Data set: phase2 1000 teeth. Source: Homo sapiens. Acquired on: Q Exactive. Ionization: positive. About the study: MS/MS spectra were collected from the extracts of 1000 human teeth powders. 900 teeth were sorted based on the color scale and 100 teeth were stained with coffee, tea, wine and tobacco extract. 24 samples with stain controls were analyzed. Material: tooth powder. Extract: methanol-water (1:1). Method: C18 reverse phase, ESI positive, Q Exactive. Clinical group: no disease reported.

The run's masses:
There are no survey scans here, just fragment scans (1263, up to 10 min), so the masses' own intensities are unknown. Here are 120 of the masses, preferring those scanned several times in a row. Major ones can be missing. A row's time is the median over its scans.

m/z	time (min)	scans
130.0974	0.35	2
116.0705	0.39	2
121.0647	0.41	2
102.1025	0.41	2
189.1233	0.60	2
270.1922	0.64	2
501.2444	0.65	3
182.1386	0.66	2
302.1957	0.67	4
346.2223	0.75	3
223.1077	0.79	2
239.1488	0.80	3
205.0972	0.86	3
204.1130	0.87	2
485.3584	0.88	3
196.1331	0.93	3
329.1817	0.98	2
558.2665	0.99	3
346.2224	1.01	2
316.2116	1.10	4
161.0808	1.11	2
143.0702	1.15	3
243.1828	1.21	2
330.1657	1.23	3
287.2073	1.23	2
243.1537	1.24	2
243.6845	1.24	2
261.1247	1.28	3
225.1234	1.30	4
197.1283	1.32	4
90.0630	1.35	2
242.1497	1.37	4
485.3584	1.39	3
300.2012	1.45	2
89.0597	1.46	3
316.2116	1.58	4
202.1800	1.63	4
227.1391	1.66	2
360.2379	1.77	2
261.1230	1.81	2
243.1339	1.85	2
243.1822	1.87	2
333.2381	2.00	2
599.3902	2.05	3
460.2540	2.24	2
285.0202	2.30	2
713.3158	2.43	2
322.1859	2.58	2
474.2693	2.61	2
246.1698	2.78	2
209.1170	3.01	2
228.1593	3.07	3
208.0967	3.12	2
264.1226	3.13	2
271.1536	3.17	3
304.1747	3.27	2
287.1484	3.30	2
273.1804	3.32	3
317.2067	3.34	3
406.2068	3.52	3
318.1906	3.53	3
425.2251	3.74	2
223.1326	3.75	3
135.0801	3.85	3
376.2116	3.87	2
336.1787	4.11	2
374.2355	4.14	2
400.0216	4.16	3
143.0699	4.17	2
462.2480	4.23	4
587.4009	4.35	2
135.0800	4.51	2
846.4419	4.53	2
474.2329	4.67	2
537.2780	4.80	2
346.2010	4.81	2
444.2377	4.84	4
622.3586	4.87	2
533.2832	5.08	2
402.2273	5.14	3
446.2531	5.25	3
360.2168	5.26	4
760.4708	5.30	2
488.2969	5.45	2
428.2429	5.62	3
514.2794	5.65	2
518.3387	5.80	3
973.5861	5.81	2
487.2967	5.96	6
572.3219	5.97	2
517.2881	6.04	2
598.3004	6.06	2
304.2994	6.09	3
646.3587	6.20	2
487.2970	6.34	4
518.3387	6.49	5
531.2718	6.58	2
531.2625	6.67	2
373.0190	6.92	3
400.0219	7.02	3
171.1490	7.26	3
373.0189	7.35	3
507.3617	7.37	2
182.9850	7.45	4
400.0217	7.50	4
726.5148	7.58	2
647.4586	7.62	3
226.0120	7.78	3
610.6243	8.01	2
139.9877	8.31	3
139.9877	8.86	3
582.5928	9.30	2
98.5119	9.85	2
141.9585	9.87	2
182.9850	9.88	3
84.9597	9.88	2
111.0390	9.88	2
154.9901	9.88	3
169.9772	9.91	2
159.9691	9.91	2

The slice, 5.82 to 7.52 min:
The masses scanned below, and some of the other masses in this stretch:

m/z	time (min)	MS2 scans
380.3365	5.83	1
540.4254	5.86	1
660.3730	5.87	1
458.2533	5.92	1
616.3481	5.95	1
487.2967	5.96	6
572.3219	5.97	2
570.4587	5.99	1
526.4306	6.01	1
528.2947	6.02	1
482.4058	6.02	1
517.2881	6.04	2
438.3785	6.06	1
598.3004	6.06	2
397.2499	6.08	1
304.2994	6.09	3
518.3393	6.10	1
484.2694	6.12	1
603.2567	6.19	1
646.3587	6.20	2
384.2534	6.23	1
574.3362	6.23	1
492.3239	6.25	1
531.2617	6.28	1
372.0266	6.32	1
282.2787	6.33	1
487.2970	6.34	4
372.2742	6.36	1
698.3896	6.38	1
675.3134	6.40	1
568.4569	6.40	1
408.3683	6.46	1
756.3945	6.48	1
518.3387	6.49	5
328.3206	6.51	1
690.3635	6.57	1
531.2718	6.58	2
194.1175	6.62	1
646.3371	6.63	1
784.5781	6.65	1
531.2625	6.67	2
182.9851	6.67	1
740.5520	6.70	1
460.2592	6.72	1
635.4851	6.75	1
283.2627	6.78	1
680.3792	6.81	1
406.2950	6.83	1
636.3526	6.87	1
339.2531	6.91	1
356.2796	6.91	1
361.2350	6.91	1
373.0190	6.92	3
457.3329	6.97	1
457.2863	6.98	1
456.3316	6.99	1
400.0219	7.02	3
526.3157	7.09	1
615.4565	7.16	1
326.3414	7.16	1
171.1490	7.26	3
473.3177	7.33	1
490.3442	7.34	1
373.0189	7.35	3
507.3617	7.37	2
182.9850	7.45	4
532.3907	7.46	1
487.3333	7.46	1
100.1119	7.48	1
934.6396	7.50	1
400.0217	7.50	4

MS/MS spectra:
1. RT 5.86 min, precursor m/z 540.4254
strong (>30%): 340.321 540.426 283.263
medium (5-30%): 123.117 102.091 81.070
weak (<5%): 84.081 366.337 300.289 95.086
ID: The ion is C31H58NO6+. Class: Fatty Acyls.
Fragment ions: 540.426 C31H58NO6+ (precursor); 340.321 C21H42NO2+; 283.263 C18H35O2+; 123.117 C9H15+; 102.091 C5H12NO+; 84.081 C5H10N+; 81.070 C6H9+

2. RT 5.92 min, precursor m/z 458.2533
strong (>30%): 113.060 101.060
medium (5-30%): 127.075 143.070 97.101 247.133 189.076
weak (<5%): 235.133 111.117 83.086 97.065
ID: The ion is C26H36NO6+. Class: Benzene and substituted derivatives.
Fragment ions: 247.133 C15H19O3+; 235.133 C14H19O3+; 189.076 C8H13O5+; 143.070 C7H11O3+; 127.075 C7H11O2+; 113.060 C6H9O2+; 111.117 C8H15+; 101.060 C5H9O2+; 97.101 C7H13+

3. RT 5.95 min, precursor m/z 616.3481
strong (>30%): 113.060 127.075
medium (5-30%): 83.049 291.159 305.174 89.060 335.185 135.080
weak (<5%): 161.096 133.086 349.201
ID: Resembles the [M+NH4]+ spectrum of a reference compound (C=C(C)C(=O)OCCOCCOCCOc1ccc(C(C)(C)c2ccc(OCCOCCOCCOC(=O)C(=C)C)cc2)cc1, m/z 646.3586); the precursor differs by -CH2O. So [M+NH4]+ of C34H46O9. The formula is firmer than the structure.
Fragment ions: 349.201 C20H29O5+; 335.185 C19H27O5+; 305.174 C18H25O4+; 291.159 C17H23O4+; 161.096 C11H13O+; 135.080 C9H11O+; 127.075 C7H11O2+; 113.060 C6H9O2+; 83.049 C5H7O+

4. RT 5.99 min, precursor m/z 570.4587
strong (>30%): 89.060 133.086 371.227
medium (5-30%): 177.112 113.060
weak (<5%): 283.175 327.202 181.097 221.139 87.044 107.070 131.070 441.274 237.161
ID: Likely formula C29H60O9 ([M+NH4]+, ion C29H64NO9+).
Candidates for C29H60O9 [M+NH4]+, with the chance of each: CCCCCCCCCCCC(C)OCCOCCOCCOCCOCCOCCOCCOCCO, p=26%; CCCCCCCCCCCCCOCCOCCOCCOCCOCCOCCOCCOCCO, p=14%; CCCCCCCCCCC(CC)OCCOCCOCCOCCOCCOCCOCCOCCO (in silico), p=4%; CCCCCCC(CCCCCC)OCCOCCOCCOCCOCCOCCOCCOCCO (in silico), p=3%; none of these, p=53%
Fragment ions: 371.227 C16H35O9+; 327.202 C14H31O8+; 283.175 C12H27O7+; 177.112 C8H17O4+; 133.086 C6H13O3+; 113.060 C6H9O2+; 89.060 C4H9O2+

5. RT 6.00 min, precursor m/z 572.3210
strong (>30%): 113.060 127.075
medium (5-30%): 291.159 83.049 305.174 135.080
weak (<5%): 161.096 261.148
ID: Likely formula C32H42O8 ([M+NH4]+, ion C32H46NO8+). Class: Benzene and substituted derivatives.
Fragment ions: 305.174 C18H25O4+; 291.159 C17H23O4+; 161.096 C11H13O+; 135.080 C9H11O+; 127.075 C7H11O2+; 113.060 C6H9O2+; 83.049 C5H7O+

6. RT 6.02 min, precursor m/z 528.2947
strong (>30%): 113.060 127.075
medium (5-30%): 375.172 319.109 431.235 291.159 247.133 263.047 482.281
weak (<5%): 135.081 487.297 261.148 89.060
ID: Likely formula C30H38O7 ([M+NH4]+, ion C30H42NO7+).
Fragment ions: 291.159 C17H23O4+; 247.133 C15H19O3+; 127.075 C7H11O2+; 113.060 C6H9O2+

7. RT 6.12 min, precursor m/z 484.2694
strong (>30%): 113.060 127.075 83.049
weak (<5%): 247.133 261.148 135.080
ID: Likely formula C28H34O6 ([M+NH4]+, ion C28H38NO6+). Class: Benzene and substituted derivatives.
Candidates for C28H34O6 [M+NH4]+, with the chance of each: C=C(C)C(=O)OCCOc1ccc(C(C)(C)c2ccc(OCCOC(=O)C(C)=CC)cc2)cc1 (in silico), p=19%; none of these, p=81%
Fragment ions: 127.075 C7H11O2+; 113.060 C6H9O2+; 83.049 C5H7O+

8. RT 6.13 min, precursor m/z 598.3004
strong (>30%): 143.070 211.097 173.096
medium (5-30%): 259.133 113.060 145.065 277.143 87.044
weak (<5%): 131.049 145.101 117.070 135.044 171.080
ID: Likely formula C33H40O9 ([M+NH4]+, ion C33H44NO9+). Class: Benzene and substituted derivatives.
Candidates for C33H40O9 [M+NH4]+, with the chance of each: C=C(C)C(=O)OCC(O)COc1ccc(C(C)(C)c2ccc(OCC(COC(=O)C(=C)C)OC(=O)C(=C)C)cc2)cc1, p=47%; C=C(C)OC(=O)CC(O)COc1ccc(C(C)(C)c2ccc(OCC(COC(=O)C(=C)C)OC(=O)C(=C)C)cc2)cc1, p=6%; none of these, p=47%
Fragment ions: 277.143 C16H21O4+; 259.133 C16H19O3+; 211.097 C11H15O4+; 173.096 C12H13O+; 145.065 C10H9O+; 143.070 C7H11O3+; 113.060 C6H9O2+; 87.044 C4H7O2+

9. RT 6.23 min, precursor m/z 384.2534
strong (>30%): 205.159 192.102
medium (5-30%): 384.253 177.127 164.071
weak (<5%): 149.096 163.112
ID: Likely formula C24H33NO3 ([M+H]+, ion C24H34NO3+).
Fragment ions: 384.253 C24H34NO3+ (precursor); 205.159 C14H21O+; 192.102 C11H14NO2+; 177.127 C12H17O+; 164.071 C9H10NO2+

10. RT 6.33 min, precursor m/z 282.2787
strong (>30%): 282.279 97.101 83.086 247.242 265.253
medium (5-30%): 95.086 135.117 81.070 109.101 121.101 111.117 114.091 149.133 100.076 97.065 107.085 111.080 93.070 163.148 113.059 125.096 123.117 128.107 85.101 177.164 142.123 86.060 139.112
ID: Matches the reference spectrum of FA 18:1 amide: C18H35NO, ion [M+H]+. The chain is known only by its carbons and double bonds. Belongs to fatty acid amide.
Fragment ions: 282.279 C18H36NO+ (precursor); 265.253 C18H33O+ (NH3 lost); 247.242 C18H31+ (H2O + NH3 lost); 149.133 C11H17+; 142.123 C8H16NO+; 139.112 C9H15O+; 135.117 C10H15+; 128.107 C7H14NO+; 125.096 C8H13O+; 123.117 C9H15+; 121.101 C9H13+; 114.091 C6H12NO+; 111.117 C8H15+; 111.080 C7H11O+; 109.101 C8H13+; 107.085 C8H11+; 100.076 C5H10NO+; 97.101 C7H13+; 97.065 C6H9O+; 95.086 C7H11+; 93.070 C7H9+; 86.060 C4H8NO+; 85.101 C6H13+; 83.086 C6H11+; 81.070 C6H9+

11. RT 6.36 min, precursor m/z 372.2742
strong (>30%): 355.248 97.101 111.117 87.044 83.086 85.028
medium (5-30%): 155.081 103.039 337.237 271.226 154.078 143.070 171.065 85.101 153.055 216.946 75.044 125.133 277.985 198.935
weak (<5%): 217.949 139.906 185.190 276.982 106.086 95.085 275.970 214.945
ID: Likely formula C20H34O5 ([M+NH4]+, ion C20H38NO5+).
Fragment ions: 355.248 C20H35O5+ (NH3 lost); 337.237 C20H33O4+ (H2O + NH3 lost); 271.226 C16H31O3+; 171.065 C8H11O4+; 154.078 C12H10+•; 153.055 C8H9O3+; 143.070 C7H11O3+; 125.133 C9H17+; 111.117 C8H15+; 103.039 C4H7O3+; 97.101 C7H13+; 87.044 C4H7O2+; 85.101 C6H13+; 85.028 C4H5O2+; 83.086 C6H11+; 75.044 C3H7O2+

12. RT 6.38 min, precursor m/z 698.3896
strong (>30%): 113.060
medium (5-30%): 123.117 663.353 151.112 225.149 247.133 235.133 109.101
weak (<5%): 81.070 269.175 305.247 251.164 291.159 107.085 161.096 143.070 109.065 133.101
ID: Losses from the precursor: H2O + NH3 to 663.353. Ranked ion formulas (unconfirmed): C39H56NO10+ 0.56. Assuming C39H56NO10+: fragments: 663.353 C39H51O9+, 247.133 C15H19O3+, 235.133 C14H19O3+, 225.149 C13H21O3+, 151.112 C10H15O+, 123.117 C9H15+, 113.060 C6H9O2+, 109.101 C8H13+. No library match.

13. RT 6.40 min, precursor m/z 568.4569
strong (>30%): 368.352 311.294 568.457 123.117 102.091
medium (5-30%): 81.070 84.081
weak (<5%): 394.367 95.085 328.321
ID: The ion is C33H62NO6+. Class: Fatty Acyls.
Fragment ions: 568.457 C33H62NO6+ (precursor); 394.367 C25H48NO2+; 368.352 C23H46NO2+; 311.294 C20H39O2+; 123.117 C9H15+; 102.091 C5H12NO+; 84.081 C5H10N+; 81.070 C6H9+

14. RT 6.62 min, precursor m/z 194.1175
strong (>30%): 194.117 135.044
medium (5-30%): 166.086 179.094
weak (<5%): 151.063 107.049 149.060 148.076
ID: The ion is C11H16NO2+.
Candidates, with the chance of each: Ethyl 4-(dimethylamino)benzoate, CCOC(=O)c1ccc(N(C)C)cc1 as [M+H]+, p=24%; 2-ethoxy-4-[1-hydroxy-2-(methylamino)ethyl]phenol, CCOc1cc(C(O)CNC)ccc1O as [M+H-H2O]+, p=7%; none of these, p=69%
Fragment ions: 194.117 C11H16NO2+ (precursor); 179.094 C10H13NO2+•; 166.086 C9H12NO2+ (C2H4 lost); 135.044 C8H7O2+ (C3H9N lost); 107.049 C7H7O+ (C4H9NO lost)

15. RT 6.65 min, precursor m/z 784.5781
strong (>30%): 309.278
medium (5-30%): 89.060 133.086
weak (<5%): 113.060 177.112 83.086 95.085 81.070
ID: Likely formula C40H78O13 ([M+NH4]+, ion C40H82NO13+).
Candidates for C40H78O13 [M+NH4]+, with the chance of each: CCCCCCCCC=CCCCCCCCC(=O)OCCOCCOCCOCCOCCOCCOCCOCCOCCOCCOCCO (in silico), p=20%; none of these, p=80%
Fragment ions: 309.278 C20H37O2+; 133.086 C6H13O3+; 89.060 C4H9O2+

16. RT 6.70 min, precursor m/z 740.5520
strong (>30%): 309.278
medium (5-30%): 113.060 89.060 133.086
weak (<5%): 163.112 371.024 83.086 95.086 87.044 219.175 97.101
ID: Likely formula C38H74O12 ([M+NH4]+, ion C38H78NO12+). Class: Fatty Acyls.
Candidates for C38H74O12 [M+NH4]+, with the chance of each: CCCCCCCCC=CCCCCCCCC(=O)OCCOCCOCCOCCOCCOCCOCCOCCOCCOCCO (in silico), p=22%; none of these, p=78%
Fragment ions: 309.278 C20H37O2+; 163.112 C11H15O+; 133.086 C6H13O3+; 113.060 C6H9O2+; 89.060 C4H9O2+; 83.086 C6H11+

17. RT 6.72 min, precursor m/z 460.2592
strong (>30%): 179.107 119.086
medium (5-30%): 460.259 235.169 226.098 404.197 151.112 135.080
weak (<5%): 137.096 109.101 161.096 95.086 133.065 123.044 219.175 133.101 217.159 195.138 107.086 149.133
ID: Likely formula C28H33N3O3 ([M+H]+, ion C28H34N3O3+).
Fragment ions: 460.259 C28H34N3O3+ (precursor); 404.197 C24H26N3O3+ (C4H8 lost); 235.169 C15H23O2+; 226.098 C13H12N3O+; 179.107 C11H15O2+; 151.112 C10H15O+; 137.096 C9H13O+; 135.080 C9H11O+; 119.086 C9H11+; 109.101 C8H13+

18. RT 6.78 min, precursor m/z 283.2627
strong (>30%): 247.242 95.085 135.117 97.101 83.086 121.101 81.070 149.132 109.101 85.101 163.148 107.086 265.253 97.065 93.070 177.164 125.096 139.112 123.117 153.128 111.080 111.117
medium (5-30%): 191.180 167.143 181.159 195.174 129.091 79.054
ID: The ion is C18H35O2+.
Fragment ions: 265.253 C18H33O+ (H2O lost); 247.242 C18H31+ (2 H2O lost); 195.174 C13H23O+ (C5H12O lost); 181.159 C12H21O+; 167.143 C11H19O+; 153.128 C10H17O+; 149.132 C11H17+; 139.112 C9H15O+; 135.117 C10H15+; 129.091 C7H13O2+; 125.096 C8H13O+; 123.117 C9H15+; 121.101 C9H13+; 111.117 C8H15+; 111.080 C7H11O+; 109.101 C8H13+; 107.086 C8H11+; 97.101 C7H13+; 97.065 C6H9O+; 95.085 C7H11+; 93.070 C7H9+; 85.101 C6H13+; 83.086 C6H11+; 81.070 C6H9+; 79.054 C6H7+

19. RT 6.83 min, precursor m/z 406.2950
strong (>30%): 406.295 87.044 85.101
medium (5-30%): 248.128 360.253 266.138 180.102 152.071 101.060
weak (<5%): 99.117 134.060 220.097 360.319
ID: Likely formula C24H39NO4 ([M+H]+, ion C24H40NO4+).
Fragment ions: 406.295 C24H40NO4+ (precursor); 360.253 C22H34NO3+ (C2H6O lost); 266.138 C14H20NO4+; 248.128 C14H18NO3+; 180.102 C10H14NO2+; 152.071 C8H10NO2+; 101.060 C5H9O2+; 87.044 C4H7O2+; 85.101 C6H13+

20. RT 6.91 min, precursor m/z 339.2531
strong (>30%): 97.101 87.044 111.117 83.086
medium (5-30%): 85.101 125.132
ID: Likely formula C20H34O4 ([M+H]+, ion C20H35O4+).
Candidates for C20H34O4 [M+H]+, with the chance of each: 12-(2-methylprop-2-enoyloxy)dodecyl 2-methylprop-2-enoate, C=C(C)C(=O)OCCCCCCCCCCCCOC(=O)C(=C)C, p=15%; none of these, p=85%
Fragment ions: 125.132 C9H17+; 111.117 C8H15+; 97.101 C7H13+; 87.044 C4H7O2+; 85.101 C6H13+; 83.086 C6H11+

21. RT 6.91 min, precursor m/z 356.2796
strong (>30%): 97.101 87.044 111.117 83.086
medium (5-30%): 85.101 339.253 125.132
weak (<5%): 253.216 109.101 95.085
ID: Comes out with scan 20, and together they fit one molecule, C20H34O4, as [M+H]+ there and [M+NH4]+ here. That would make the ion C20H38NO4+.
Fragment ions: 339.253 C20H35O4+ (NH3 lost); 253.216 C16H29O2+; 125.132 C9H17+; 111.117 C8H15+; 97.101 C7H13+; 87.044 C4H7O2+; 85.101 C6H13+; 83.086 C6H11+

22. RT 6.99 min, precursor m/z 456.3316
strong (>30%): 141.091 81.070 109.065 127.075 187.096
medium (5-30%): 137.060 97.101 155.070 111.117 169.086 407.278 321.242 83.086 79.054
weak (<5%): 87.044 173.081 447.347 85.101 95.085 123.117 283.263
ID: Ranked ion formulas (unconfirmed): C25H46NO6+ 0.89. Assuming C25H46NO6+: assigned ions: 407.278 C24H39O5+, 321.242 C20H33O3+, 187.096 C9H15O4+, 169.086 C9H13O3+, 155.070 C8H11O3+, 141.091 C8H13O2+, 137.060 C8H9O2+, 127.075 C7H11O2+, 111.117 C8H15+, 109.065 C7H9O+, 97.101 C7H13+, 83.086 C6H11+, 81.070 C6H9+, 79.054 C6H7+. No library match.

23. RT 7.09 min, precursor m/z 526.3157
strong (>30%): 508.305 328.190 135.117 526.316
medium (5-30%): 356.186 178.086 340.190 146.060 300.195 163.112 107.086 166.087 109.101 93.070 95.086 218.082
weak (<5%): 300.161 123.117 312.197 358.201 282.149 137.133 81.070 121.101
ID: The ion is C31H44NO6+.
Fragment ions: 526.316 C31H44NO6+ (precursor); 508.305 C31H42NO5+ (H2O lost); 356.186 C21H26NO4+; 340.190 C21H26NO3+; 328.190 C20H26NO3+; 300.195 C19H26NO2+; 218.082 C12H12NO3+; 178.086 C10H12NO2+; 166.087 C9H12NO2+; 163.112 C11H15O+; 146.060 C9H8NO+; 135.117 C10H15+; 109.101 C8H13+; 107.086 C8H11+; 95.086 C7H11+; 93.070 C7H9+

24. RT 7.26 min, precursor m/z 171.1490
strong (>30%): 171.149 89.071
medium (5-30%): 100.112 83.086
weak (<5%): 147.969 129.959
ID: Likely formula C9H18N2O ([M+H]+, ion C9H19N2O+).
Candidates for C9H18N2O [M+H]+, with the chance of each: 1-Cyclohexyl-3-ethylurea, CCNC(=O)NC1CCCCC1, p=24%; 2-amino-N-cyclohexylpropanamide, CC(N)C(=O)NC1CCCCC1, p=7%; none of these, p=69%
Fragment ions: 171.149 C9H19N2O+ (precursor); 100.112 C6H14N+ (C3H5NO lost); 89.071 C3H9N2O+ (C6H10 lost); 83.086 C6H11+ (C3H8N2O lost)

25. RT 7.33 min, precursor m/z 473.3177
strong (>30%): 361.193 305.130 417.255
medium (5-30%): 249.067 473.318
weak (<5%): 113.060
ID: Likely formula C29H45O3P ([M+H]+, ion C29H46O3P+). Class: Benzene and substituted derivatives.
Candidates for C29H45O3P [M+H]+, with the chance of each: CC(C)(C)c1ccc(OP(C)(=O)Oc2ccc(C(C)(C)C)cc2C(C)(C)C)c(C(C)(C)C)c1, p=25%; bis(2,4-ditert-butylphenyl) methyl phosphite, COP(Oc1ccc(C(C)(C)C)cc1C(C)(C)C)Oc1ccc(C(C)(C)C)cc1C(C)(C)C, p=14%; Cc1cc(C(C)(C)C)c(OP(O)Oc2ccc(C(C)(C)C)cc2C(C)(C)C)c(C(C)(C)C)c1, p=11%; none of these, p=50%
Fragment ions: 473.318 C29H46O3P+ (precursor); 417.255 C25H38O3P+ (C4H8 lost); 361.193 C21H30O3P+; 305.130 C17H22O3P+; 249.067 C13H14O3P+

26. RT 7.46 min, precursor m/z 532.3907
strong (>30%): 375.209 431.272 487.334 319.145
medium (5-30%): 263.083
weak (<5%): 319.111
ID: The ion is C32H55NO3P+. Class: Benzene and substituted derivatives.
Fragment ions: 487.334 C30H48O3P+ (C2H7N lost); 431.272 C26H40O3P+; 375.209 C22H32O3P+; 319.145 C18H24O3P+; 263.083 C14H16O3P+

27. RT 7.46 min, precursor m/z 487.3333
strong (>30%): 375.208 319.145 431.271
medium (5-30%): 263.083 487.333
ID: Likely formula C30H47O3P ([M+H]+, ion C30H48O3P+). Class: Benzene and substituted derivatives.
Candidates for C30H47O3P [M+H]+, with the chance of each: CCP(=O)(Oc1ccc(C(C)(C)C)cc1C(C)(C)C)Oc1ccc(C(C)(C)C)cc1C(C)(C)C (in silico), p=8%; bis(2,4-ditert-butyl-6-methylphenyl) hydrogen phosphite, Cc1cc(C(C)(C)C)cc(C(C)(C)C)c1OP(O)Oc1c(C)cc(C(C)(C)C)cc1C(C)(C)C, p=6%; bis(2,4-ditert-butylphenyl) ethyl phosphite, CCOP(Oc1ccc(C(C)(C)C)cc1C(C)(C)C)Oc1ccc(C(C)(C)C)cc1C(C)(C)C, p=4%; bis(2,6-ditert-butyl-4-methylphenyl) hydrogen phosphite, Cc1cc(C(C)(C)C)c(OP(O)Oc2c(C(C)(C)C)cc(C)cc2C(C)(C)C)c(C(C)(C)C)c1, p=4%; none of these, p=78%
Fragment ions: 487.333 C30H48O3P+ (precursor); 431.271 C26H40O3P+ (C4H8 lost); 375.208 C22H32O3P+; 319.145 C18H24O3P+; 263.083 C14H16O3P+

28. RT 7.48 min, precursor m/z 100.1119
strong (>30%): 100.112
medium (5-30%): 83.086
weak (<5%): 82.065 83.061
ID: The ion is C6H14N+.
Fragment ions: 100.112 C6H14N+ (precursor); 83.086 C6H11+ (NH3 lost)

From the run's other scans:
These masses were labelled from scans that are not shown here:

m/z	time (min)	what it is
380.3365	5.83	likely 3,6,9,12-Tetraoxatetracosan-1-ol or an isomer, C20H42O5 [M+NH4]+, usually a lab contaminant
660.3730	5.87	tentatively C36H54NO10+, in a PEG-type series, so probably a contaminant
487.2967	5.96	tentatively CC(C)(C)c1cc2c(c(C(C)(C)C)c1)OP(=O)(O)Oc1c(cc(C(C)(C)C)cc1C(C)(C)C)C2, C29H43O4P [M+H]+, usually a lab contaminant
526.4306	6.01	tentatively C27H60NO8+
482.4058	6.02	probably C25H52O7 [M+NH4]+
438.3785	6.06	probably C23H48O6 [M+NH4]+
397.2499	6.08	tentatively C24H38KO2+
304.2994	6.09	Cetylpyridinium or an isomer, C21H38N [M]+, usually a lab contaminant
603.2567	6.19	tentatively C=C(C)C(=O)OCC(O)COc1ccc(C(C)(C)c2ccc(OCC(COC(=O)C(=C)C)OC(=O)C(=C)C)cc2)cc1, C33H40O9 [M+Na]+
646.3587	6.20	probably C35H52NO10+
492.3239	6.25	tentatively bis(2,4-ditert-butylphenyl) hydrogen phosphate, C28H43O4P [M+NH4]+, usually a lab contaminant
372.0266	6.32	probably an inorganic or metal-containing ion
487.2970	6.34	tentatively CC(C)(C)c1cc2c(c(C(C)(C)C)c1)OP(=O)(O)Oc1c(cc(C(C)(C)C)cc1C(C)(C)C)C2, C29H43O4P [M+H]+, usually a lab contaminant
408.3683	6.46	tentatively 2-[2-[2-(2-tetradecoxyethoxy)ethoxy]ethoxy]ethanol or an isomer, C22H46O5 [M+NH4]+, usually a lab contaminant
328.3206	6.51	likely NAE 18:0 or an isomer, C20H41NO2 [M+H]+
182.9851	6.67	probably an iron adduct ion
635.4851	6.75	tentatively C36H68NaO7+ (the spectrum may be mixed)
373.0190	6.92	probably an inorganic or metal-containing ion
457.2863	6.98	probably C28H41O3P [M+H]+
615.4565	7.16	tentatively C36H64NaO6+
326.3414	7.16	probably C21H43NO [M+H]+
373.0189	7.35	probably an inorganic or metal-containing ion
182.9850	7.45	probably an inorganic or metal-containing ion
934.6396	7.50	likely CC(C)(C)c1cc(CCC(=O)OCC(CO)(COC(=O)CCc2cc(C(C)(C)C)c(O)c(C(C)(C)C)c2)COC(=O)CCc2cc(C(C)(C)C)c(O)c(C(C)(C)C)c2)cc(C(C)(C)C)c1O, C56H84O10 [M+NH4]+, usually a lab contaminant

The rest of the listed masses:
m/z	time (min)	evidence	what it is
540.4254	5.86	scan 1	C31H58NO6+
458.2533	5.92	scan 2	C26H36NO6+
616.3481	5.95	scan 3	probably C34H46O9 [M+NH4]+, in a PEG-type series, so probably a contaminant
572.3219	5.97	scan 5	probably C32H42O8 [M+NH4]+, in a PEG-type series, so probably a contaminant
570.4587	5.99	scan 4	probably C29H60O9 [M+NH4]+
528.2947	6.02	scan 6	probably C30H38O7 [M+NH4]+, in a PEG-type series, so probably a contaminant
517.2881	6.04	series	probably an ethoxylated polymer, in a series 44.026 Da apart in neutral mass
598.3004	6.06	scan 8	probably C33H40O9 [M+NH4]+
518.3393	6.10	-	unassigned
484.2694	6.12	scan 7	probably C28H34O6 [M+NH4]+, in a PEG-type series, so probably a contaminant
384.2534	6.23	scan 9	probably C24H33NO3 [M+H]+
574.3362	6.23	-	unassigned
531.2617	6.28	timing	probably [M+2Na-H]+ of the molecule that gives 487.2970 (C29H43O4P), usually a lab contaminant
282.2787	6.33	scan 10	putatively FA 18:1 amide, C18H35NO [M+H]+, usually a lab contaminant
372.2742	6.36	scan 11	probably C20H34O5 [M+NH4]+
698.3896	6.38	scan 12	unassigned
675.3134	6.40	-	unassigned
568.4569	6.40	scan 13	C33H62NO6+
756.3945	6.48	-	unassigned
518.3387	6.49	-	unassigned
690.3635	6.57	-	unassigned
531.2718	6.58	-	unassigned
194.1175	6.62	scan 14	C11H16NO2+
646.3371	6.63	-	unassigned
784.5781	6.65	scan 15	probably C40H78O13 [M+NH4]+
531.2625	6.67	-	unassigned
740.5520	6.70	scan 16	probably C38H74O12 [M+NH4]+
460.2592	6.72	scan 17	probably C28H33N3O3 [M+H]+
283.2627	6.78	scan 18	C18H35O2+
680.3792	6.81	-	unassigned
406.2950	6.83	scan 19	probably C24H39NO4 [M+H]+
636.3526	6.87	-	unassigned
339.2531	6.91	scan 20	probably C20H34O4 [M+H]+
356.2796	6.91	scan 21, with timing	probably [M+NH4]+ of the molecule that gives 339.2531 (C20H34O4)
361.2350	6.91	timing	probably [M+Na]+ of the molecule that gives 339.2531 (C20H34O4)
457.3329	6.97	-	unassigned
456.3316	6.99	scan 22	unassigned
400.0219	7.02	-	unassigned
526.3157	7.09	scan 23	C31H44NO6+
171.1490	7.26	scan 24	probably C9H18N2O [M+H]+
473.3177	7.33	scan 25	probably C29H45O3P [M+H]+
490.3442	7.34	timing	probably [M+NH4]+ of the molecule that gives 473.3177 (C29H45O3P)
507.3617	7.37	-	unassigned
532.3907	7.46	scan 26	C32H55NO3P+
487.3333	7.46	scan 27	probably C30H47O3P [M+H]+
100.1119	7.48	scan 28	C6H14N+
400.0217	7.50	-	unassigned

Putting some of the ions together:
- At 6.34 min, 2 masses probably come from one molecule, tentatively CC(C)(C)c1cc2c(c(C(C)(C)C)c1)OP(=O)(O)Oc1c(cc(C(C)(C)C)cc1C(C)(C)C)C2 (C29H43O4P), usually a lab contaminant: 487.2970 [M+H]+ and 531.2617 [M+2Na-H]+.
- At 6.91 min, 3 masses probably come from one molecule, C20H34O4: 339.2531 [M+H]+, 361.2350 [M+Na]+ and 356.2796 [M+NH4]+.
- At 7.33 min, 2 masses probably come from one molecule, C29H45O3P: 473.3177 [M+H]+ and 490.3442 [M+NH4]+.